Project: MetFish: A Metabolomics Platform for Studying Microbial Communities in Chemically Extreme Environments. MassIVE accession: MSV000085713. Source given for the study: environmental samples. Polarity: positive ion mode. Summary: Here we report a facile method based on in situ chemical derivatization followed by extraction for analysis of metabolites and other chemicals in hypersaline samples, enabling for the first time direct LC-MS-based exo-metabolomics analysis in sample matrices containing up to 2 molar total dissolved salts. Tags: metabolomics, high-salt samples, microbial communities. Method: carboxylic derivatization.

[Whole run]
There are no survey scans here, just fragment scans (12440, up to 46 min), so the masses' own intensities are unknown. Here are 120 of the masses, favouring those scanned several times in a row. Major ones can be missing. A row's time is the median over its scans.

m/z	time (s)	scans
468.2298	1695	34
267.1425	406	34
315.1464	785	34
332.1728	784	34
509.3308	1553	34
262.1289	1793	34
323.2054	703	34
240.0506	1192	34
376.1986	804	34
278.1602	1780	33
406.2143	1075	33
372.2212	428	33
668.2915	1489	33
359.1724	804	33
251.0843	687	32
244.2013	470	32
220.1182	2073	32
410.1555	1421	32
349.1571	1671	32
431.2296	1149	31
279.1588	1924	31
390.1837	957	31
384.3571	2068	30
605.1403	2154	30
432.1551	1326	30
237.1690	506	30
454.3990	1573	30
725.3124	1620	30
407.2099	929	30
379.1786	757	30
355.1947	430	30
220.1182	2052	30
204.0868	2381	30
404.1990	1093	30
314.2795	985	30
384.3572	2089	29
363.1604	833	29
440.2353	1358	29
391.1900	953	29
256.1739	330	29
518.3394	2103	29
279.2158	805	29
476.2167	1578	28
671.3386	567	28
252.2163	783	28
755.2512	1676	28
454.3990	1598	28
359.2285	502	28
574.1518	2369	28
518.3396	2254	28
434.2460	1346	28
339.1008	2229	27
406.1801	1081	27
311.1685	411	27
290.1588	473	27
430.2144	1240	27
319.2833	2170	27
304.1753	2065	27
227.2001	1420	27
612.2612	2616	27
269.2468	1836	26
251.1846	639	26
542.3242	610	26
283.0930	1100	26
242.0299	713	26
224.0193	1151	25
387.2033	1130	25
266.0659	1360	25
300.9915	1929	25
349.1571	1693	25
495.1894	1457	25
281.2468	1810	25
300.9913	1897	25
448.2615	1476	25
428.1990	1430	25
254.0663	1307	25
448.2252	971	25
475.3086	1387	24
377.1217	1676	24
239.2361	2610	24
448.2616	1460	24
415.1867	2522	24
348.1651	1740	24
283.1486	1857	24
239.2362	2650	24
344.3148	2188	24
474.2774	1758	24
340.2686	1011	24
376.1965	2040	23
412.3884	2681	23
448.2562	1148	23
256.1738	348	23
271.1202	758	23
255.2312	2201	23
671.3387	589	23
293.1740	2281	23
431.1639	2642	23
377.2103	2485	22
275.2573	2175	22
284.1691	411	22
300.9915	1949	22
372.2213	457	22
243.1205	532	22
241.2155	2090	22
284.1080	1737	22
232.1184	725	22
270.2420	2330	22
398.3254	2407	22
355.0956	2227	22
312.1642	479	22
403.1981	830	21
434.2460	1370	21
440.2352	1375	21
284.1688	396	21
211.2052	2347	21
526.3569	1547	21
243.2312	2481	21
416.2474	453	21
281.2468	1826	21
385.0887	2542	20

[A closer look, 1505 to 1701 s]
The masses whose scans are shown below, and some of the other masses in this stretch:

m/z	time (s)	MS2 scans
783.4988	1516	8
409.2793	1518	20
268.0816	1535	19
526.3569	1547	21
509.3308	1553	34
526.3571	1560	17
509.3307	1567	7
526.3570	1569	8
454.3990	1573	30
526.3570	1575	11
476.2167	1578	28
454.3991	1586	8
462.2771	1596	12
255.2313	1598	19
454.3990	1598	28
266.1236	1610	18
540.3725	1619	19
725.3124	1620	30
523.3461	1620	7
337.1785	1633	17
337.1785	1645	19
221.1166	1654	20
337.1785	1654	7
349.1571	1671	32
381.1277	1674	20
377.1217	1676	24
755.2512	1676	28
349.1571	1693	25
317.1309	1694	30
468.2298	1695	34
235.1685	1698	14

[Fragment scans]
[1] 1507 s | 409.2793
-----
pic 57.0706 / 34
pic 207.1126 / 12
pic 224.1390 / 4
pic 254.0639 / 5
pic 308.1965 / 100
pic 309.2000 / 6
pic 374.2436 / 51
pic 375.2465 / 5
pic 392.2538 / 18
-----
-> Ion formula probably C21H37N4O4+.
Peak assignments:
392.2538: C21H34N3O4+ loss of NH3
374.2436: C21H32N3O3+ loss of H2O + NH3
308.1965: C16H26N3O3+ loss of C5H11NO
224.1390: C11H18N3O2+ loss of C10H19NO2
207.1126: C11H15N2O2+
57.0706: C4H9+

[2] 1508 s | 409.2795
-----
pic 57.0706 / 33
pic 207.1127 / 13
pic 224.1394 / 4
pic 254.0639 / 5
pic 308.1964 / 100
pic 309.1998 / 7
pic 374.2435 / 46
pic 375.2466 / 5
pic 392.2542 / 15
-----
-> Ion formula probably C21H37N4O4+.
Peak assignments:
392.2542: C21H34N3O4+ loss of NH3
374.2435: C21H32N3O3+ loss of H2O + NH3
308.1964: C16H26N3O3+ loss of C5H11NO
224.1394: C11H18N3O2+ loss of C10H19NO2
207.1127: C11H15N2O2+
57.0706: C4H9+

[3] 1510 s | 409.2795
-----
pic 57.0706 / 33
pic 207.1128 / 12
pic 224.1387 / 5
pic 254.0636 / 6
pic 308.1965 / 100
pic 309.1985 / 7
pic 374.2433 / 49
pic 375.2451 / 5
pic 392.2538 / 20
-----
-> Ion formula probably C21H37N4O4+.
Peak assignments:
392.2538: C21H34N3O4+ loss of NH3
374.2433: C21H32N3O3+ loss of H2O + NH3
308.1965: C16H26N3O3+ loss of C5H11NO
207.1128: C11H15N2O2+
57.0706: C4H9+

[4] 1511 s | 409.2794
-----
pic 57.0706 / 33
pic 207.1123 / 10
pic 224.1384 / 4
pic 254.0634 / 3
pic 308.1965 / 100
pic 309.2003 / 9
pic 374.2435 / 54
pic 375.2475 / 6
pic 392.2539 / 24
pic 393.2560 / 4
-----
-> Ion formula probably C21H37N4O4+.
Peak assignments:
392.2539: C21H34N3O4+ loss of NH3
374.2435: C21H32N3O3+ loss of H2O + NH3
308.1965: C16H26N3O3+ loss of C5H11NO
207.1123: C11H15N2O2+
57.0706: C4H9+

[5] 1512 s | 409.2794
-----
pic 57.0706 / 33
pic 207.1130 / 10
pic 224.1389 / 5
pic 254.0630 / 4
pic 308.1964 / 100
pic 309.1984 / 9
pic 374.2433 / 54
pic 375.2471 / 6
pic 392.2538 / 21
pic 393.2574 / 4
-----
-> Ion formula probably C21H37N4O4+.
Peak assignments:
392.2538: C21H34N3O4+ loss of NH3
374.2433: C21H32N3O3+ loss of H2O + NH3
308.1964: C16H26N3O3+ loss of C5H11NO
224.1389: C11H18N3O2+ loss of C10H19NO2
207.1130: C11H15N2O2+
57.0706: C4H9+

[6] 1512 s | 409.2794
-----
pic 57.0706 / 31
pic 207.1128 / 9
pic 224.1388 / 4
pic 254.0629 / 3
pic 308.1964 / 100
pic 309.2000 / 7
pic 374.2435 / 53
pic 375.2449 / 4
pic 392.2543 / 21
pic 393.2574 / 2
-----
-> Ion formula probably C21H37N4O4+.
Peak assignments:
392.2543: C21H34N3O4+ loss of NH3
374.2435: C21H32N3O3+ loss of H2O + NH3
308.1964: C16H26N3O3+ loss of C5H11NO
207.1128: C11H15N2O2+
57.0706: C4H9+

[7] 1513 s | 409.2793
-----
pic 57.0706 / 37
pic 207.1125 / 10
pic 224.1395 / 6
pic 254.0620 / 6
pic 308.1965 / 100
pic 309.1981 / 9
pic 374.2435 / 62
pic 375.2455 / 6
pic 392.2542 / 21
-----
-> Ion formula probably C21H37N4O4+.
Peak assignments:
392.2542: C21H34N3O4+ loss of NH3
374.2435: C21H32N3O3+ loss of H2O + NH3
308.1965: C16H26N3O3+ loss of C5H11NO
224.1395: C11H18N3O2+ loss of C10H19NO2
207.1125: C11H15N2O2+
57.0706: C4H9+

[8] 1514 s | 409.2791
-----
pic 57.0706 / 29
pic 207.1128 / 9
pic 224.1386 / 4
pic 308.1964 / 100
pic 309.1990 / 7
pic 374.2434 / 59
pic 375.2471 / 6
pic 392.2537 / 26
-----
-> Ion formula probably C21H37N4O4+.
Peak assignments:
392.2537: C21H34N3O4+ loss of NH3
374.2434: C21H32N3O3+ loss of H2O + NH3
308.1964: C16H26N3O3+ loss of C5H11NO
207.1128: C11H15N2O2+
57.0706: C4H9+

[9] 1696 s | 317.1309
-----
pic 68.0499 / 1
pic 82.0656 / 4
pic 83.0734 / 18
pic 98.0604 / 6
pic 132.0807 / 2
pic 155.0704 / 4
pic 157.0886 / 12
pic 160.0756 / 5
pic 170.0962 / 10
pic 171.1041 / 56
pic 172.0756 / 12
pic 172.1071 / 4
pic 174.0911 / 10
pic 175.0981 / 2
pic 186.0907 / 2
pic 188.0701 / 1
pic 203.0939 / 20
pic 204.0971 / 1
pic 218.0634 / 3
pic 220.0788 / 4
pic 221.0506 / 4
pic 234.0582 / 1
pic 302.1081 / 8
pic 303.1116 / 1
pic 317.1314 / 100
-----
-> Likely formula C17H20N2O2S ([M+H]+, ion C17H21N2O2S+). Likely class: Naphthalenes.
Peak assignments:
317.1314: precursor
302.1081: C16H18N2O2S+•
220.0788: C12H14NOS+ loss of C5H7NO
218.0634: C12H12NOS+ loss of C5H9NO
203.0939: C12H13NO2+•
174.0911: C11H12NO+ loss of C6H9NOS
172.0756: C11H10NO+ loss of C6H11NOS
171.1041: C12H13N+•
170.0962: C12H12N+ loss of C5H9NO2S
160.0756: C10H10NO+ loss of C7H11NOS
157.0886: C11H11N+•
98.0604: C5H8NO+
82.0656: C5H8N+

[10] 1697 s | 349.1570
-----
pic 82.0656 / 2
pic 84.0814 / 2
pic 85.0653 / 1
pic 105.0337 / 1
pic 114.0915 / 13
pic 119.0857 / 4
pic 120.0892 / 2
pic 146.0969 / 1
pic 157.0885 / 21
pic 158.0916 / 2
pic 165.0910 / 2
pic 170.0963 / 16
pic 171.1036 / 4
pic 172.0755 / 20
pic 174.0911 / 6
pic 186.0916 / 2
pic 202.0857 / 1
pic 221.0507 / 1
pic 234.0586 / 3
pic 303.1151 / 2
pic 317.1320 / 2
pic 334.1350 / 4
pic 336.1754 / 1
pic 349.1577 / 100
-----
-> [M+H]+ of C18H24N2O3S; a weak lead is COCC1CCCN1S(=O)(=O)c1cccc2c(N(C)C)cccc12 or something close to it. Likely class: Naphthalenes.
Peak assignments:
349.1577: precursor
334.1350: C17H22N2O3S+•
317.1320: C17H21N2O2S+ loss of CH4O
234.0586: C12H12NO2S+ loss of C6H13NO
202.0857: C12H12NO2+ loss of C6H13NOS
186.0916: C12H12NO+ loss of C6H13NO2S
174.0911: C11H12NO+ loss of C7H13NO2S
172.0755: C11H10NO+ loss of C7H15NO2S
170.0963: C12H12N+ loss of C6H13NO3S
165.0910: C10H13O2+ loss of C8H12N2OS
157.0885: C11H11N+•
119.0857: C9H11+
114.0915: C6H12NO+
105.0337: C7H5O+
84.0814: C5H10N+
82.0656: C5H8N+
Ranked candidates for C18H24N2O3S [M+H]+:
0.33 COCC1CCCN1S(=O)(=O)c1cccc2c(N(C)C)cccc12
0.67 not listed

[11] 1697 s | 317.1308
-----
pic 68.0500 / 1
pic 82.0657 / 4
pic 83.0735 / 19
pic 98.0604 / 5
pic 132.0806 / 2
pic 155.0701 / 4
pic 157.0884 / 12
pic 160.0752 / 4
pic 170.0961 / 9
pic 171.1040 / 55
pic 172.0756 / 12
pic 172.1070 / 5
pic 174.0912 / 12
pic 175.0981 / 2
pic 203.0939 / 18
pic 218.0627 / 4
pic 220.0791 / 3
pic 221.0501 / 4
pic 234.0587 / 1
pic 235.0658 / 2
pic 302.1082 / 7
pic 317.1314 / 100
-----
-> Likely formula C17H20N2O2S ([M+H]+, ion C17H21N2O2S+). Likely class: Naphthalenes.
Peak assignments:
317.1314: precursor
302.1082: C16H18N2O2S+•
220.0791: C12H14NOS+ loss of C5H7NO
203.0939: C12H13NO2+•
174.0912: C11H12NO+ loss of C6H9NOS
172.0756: C11H10NO+ loss of C6H11NOS
171.1040: C12H13N+•
170.0961: C12H12N+ loss of C5H9NO2S
160.0752: C10H10NO+ loss of C7H11NOS
157.0884: C11H11N+•
98.0604: C5H8NO+
82.0657: C5H8N+

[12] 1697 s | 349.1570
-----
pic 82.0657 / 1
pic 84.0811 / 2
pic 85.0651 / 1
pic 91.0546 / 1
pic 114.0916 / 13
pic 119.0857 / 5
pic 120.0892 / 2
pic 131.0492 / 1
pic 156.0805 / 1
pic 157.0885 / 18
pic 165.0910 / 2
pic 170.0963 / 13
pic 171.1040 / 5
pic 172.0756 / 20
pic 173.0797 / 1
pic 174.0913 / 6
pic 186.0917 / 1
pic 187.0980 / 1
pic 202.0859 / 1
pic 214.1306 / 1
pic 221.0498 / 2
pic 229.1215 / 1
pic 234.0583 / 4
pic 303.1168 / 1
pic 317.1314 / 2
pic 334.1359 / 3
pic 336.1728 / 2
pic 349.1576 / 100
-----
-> [M+H]+ of C18H24N2O3S; a weak lead is COCC1CCCN1S(=O)(=O)c1cccc2c(N(C)C)cccc12 or something close to it. Likely class: Naphthalenes.
Peak assignments:
349.1576: precursor
334.1359: C17H22N2O3S+•
317.1314: C17H21N2O2S+ loss of CH4O
234.0583: C12H12NO2S+ loss of C6H13NO
186.0917: C12H12NO+ loss of C6H13NO2S
174.0913: C11H12NO+ loss of C7H13NO2S
172.0756: C11H10NO+ loss of C7H15NO2S
171.1040: C12H13N+•
170.0963: C12H12N+ loss of C6H13NO3S
165.0910: C10H13O2+ loss of C8H12N2OS
157.0885: C11H11N+•
119.0857: C9H11+
114.0916: C6H12NO+
84.0811: C5H10N+
82.0657: C5H8N+
Ranked candidates for C18H24N2O3S [M+H]+:
0.32 COCC1CCCN1S(=O)(=O)c1cccc2c(N(C)C)cccc12
0.68 not listed

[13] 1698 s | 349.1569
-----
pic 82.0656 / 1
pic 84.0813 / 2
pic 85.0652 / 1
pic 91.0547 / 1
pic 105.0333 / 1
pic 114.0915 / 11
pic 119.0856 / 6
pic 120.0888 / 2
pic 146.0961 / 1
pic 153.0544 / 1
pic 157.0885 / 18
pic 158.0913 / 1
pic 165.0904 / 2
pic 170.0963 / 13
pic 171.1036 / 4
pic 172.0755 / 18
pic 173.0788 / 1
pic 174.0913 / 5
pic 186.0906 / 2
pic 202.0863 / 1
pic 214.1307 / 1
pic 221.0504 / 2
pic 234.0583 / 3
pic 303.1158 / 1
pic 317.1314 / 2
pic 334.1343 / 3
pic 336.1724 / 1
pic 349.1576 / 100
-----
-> [M+H]+ of C18H24N2O3S; a weak lead is COCC1CCCN1S(=O)(=O)c1cccc2c(N(C)C)cccc12 or something close to it. Likely class: Naphthalenes.
Peak assignments:
349.1576: precursor
334.1343: C17H22N2O3S+•
317.1314: C17H21N2O2S+ loss of CH4O
303.1158: C16H19N2O2S+ loss of C2H6O
234.0583: C12H12NO2S+ loss of C6H13NO
202.0863: C12H12NO2+ loss of C6H13NOS
174.0913: C11H12NO+ loss of C7H13NO2S
172.0755: C11H10NO+ loss of C7H15NO2S
171.1036: C12H13N+•
170.0963: C12H12N+ loss of C6H13NO3S
165.0904: C10H13O2+ loss of C8H12N2OS
157.0885: C11H11N+•
119.0856: C9H11+
114.0915: C6H12NO+
105.0333: C7H5O+
85.0652: C5H9O+
84.0813: C5H10N+
82.0656: C5H8N+
Ranked candidates for C18H24N2O3S [M+H]+:
0.32 COCC1CCCN1S(=O)(=O)c1cccc2c(N(C)C)cccc12
0.68 not listed

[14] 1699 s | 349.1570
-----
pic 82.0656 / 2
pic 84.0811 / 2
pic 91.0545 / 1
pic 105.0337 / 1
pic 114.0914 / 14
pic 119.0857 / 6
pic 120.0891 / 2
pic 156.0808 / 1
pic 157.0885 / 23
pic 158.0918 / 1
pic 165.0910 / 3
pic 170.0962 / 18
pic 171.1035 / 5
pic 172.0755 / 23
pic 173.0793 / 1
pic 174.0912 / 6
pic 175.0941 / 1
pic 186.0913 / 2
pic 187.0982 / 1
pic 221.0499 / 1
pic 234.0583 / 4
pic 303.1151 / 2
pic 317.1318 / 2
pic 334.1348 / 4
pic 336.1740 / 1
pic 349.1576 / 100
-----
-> [M+H]+ of C18H24N2O3S; a weak lead is COCC1CCCN1S(=O)(=O)c1cccc2c(N(C)C)cccc12 or something close to it. Likely class: Naphthalenes.
Peak assignments:
349.1576: precursor
334.1348: C17H22N2O3S+•
317.1318: C17H21N2O2S+ loss of CH4O
234.0583: C12H12NO2S+ loss of C6H13NO
186.0913: C12H12NO+ loss of C6H13NO2S
174.0912: C11H12NO+ loss of C7H13NO2S
172.0755: C11H10NO+ loss of C7H15NO2S
170.0962: C12H12N+ loss of C6H13NO3S
165.0910: C10H13O2+ loss of C8H12N2OS
157.0885: C11H11N+•
119.0857: C9H11+
114.0914: C6H12NO+
105.0337: C7H5O+
84.0811: C5H10N+
82.0656: C5H8N+
Ranked candidates for C18H24N2O3S [M+H]+:
0.32 COCC1CCCN1S(=O)(=O)c1cccc2c(N(C)C)cccc12
0.68 not listed

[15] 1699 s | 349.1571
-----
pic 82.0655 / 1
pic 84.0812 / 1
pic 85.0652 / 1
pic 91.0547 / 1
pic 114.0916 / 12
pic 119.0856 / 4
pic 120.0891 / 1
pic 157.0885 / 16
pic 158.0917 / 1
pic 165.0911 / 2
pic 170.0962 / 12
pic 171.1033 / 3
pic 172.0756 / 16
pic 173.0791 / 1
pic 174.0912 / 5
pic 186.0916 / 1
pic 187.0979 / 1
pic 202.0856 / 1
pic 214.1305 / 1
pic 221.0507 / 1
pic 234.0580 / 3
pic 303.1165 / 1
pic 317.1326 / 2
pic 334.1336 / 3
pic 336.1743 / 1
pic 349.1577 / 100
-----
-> [M+H]+ of C18H24N2O3S; a weak lead is COCC1CCCN1S(=O)(=O)c1cccc2c(N(C)C)cccc12 or something close to it. Likely class: Naphthalenes.
Peak assignments:
349.1577: precursor
317.1326: C17H21N2O2S+ loss of CH4O
303.1165: C16H19N2O2S+ loss of C2H6O
234.0580: C12H12NO2S+ loss of C6H13NO
174.0912: C11H12NO+ loss of C7H13NO2S
172.0756: C11H10NO+ loss of C7H15NO2S
170.0962: C12H12N+ loss of C6H13NO3S
165.0911: C10H13O2+ loss of C8H12N2OS
157.0885: C11H11N+•
119.0856: C9H11+
114.0916: C6H12NO+
84.0812: C5H10N+
82.0655: C5H8N+
Ranked candidates for C18H24N2O3S [M+H]+:
0.33 COCC1CCCN1S(=O)(=O)c1cccc2c(N(C)C)cccc12
0.67 not listed

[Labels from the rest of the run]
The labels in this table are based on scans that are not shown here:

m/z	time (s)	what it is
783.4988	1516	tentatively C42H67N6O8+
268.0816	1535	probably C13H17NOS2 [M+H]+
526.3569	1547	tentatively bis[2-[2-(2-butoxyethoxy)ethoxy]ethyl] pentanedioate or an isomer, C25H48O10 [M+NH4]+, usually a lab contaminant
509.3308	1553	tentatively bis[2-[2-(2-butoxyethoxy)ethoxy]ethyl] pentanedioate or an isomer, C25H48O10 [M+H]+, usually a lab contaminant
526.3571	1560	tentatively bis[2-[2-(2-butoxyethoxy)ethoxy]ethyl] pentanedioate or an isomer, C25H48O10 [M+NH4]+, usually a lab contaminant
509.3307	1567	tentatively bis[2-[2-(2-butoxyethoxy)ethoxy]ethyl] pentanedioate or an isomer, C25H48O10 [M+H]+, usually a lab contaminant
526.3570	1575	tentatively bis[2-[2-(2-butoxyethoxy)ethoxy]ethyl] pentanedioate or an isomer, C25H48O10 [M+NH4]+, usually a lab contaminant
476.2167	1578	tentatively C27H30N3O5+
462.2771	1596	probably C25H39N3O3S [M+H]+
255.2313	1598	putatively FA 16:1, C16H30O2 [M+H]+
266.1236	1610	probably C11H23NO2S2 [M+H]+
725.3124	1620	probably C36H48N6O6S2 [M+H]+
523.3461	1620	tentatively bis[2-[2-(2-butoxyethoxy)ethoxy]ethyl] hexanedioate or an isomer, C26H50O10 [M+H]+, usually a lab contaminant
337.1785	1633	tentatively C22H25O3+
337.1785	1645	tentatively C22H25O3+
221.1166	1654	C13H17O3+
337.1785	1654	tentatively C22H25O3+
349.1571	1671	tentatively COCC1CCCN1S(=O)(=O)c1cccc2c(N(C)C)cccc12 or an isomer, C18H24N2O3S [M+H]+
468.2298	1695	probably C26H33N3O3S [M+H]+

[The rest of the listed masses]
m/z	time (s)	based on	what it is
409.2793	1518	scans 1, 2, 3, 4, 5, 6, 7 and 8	tentatively C21H37N4O4+
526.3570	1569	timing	probably [M+NH4]+ of the molecule that gives 509.3307 (C25H48O10), usually a lab contaminant
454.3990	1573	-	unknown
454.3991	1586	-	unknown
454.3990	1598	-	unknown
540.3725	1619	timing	probably [M+NH4]+ of the molecule that gives 523.3461 (C26H50O10), usually a lab contaminant
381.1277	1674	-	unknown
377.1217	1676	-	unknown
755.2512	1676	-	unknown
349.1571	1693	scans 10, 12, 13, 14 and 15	tentatively COCC1CCCN1S(=O)(=O)c1cccc2c(N(C)C)cccc12 or an isomer, C18H24N2O3S [M+H]+
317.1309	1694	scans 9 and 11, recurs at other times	probably C17H20N2O2S [M+H]+ (perhaps background, or a peak's tail)
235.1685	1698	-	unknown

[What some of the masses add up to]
- At 1567 s, 2 masses probably come from one molecule, tentatively bis[2-[2-(2-butoxyethoxy)ethoxy]ethyl] pentanedioate or an isomer (C25H48O10), usually a lab contaminant: 509.3307 [M+H]+ and 526.3570 [M+NH4]+.
- At 1620 s, 2 masses probably come from one molecule, tentatively bis[2-[2-(2-butoxyethoxy)ethoxy]ethyl] hexanedioate or an isomer (C26H50O10), usually a lab contaminant: 523.3461 [M+H]+ and 540.3725 [M+NH4]+.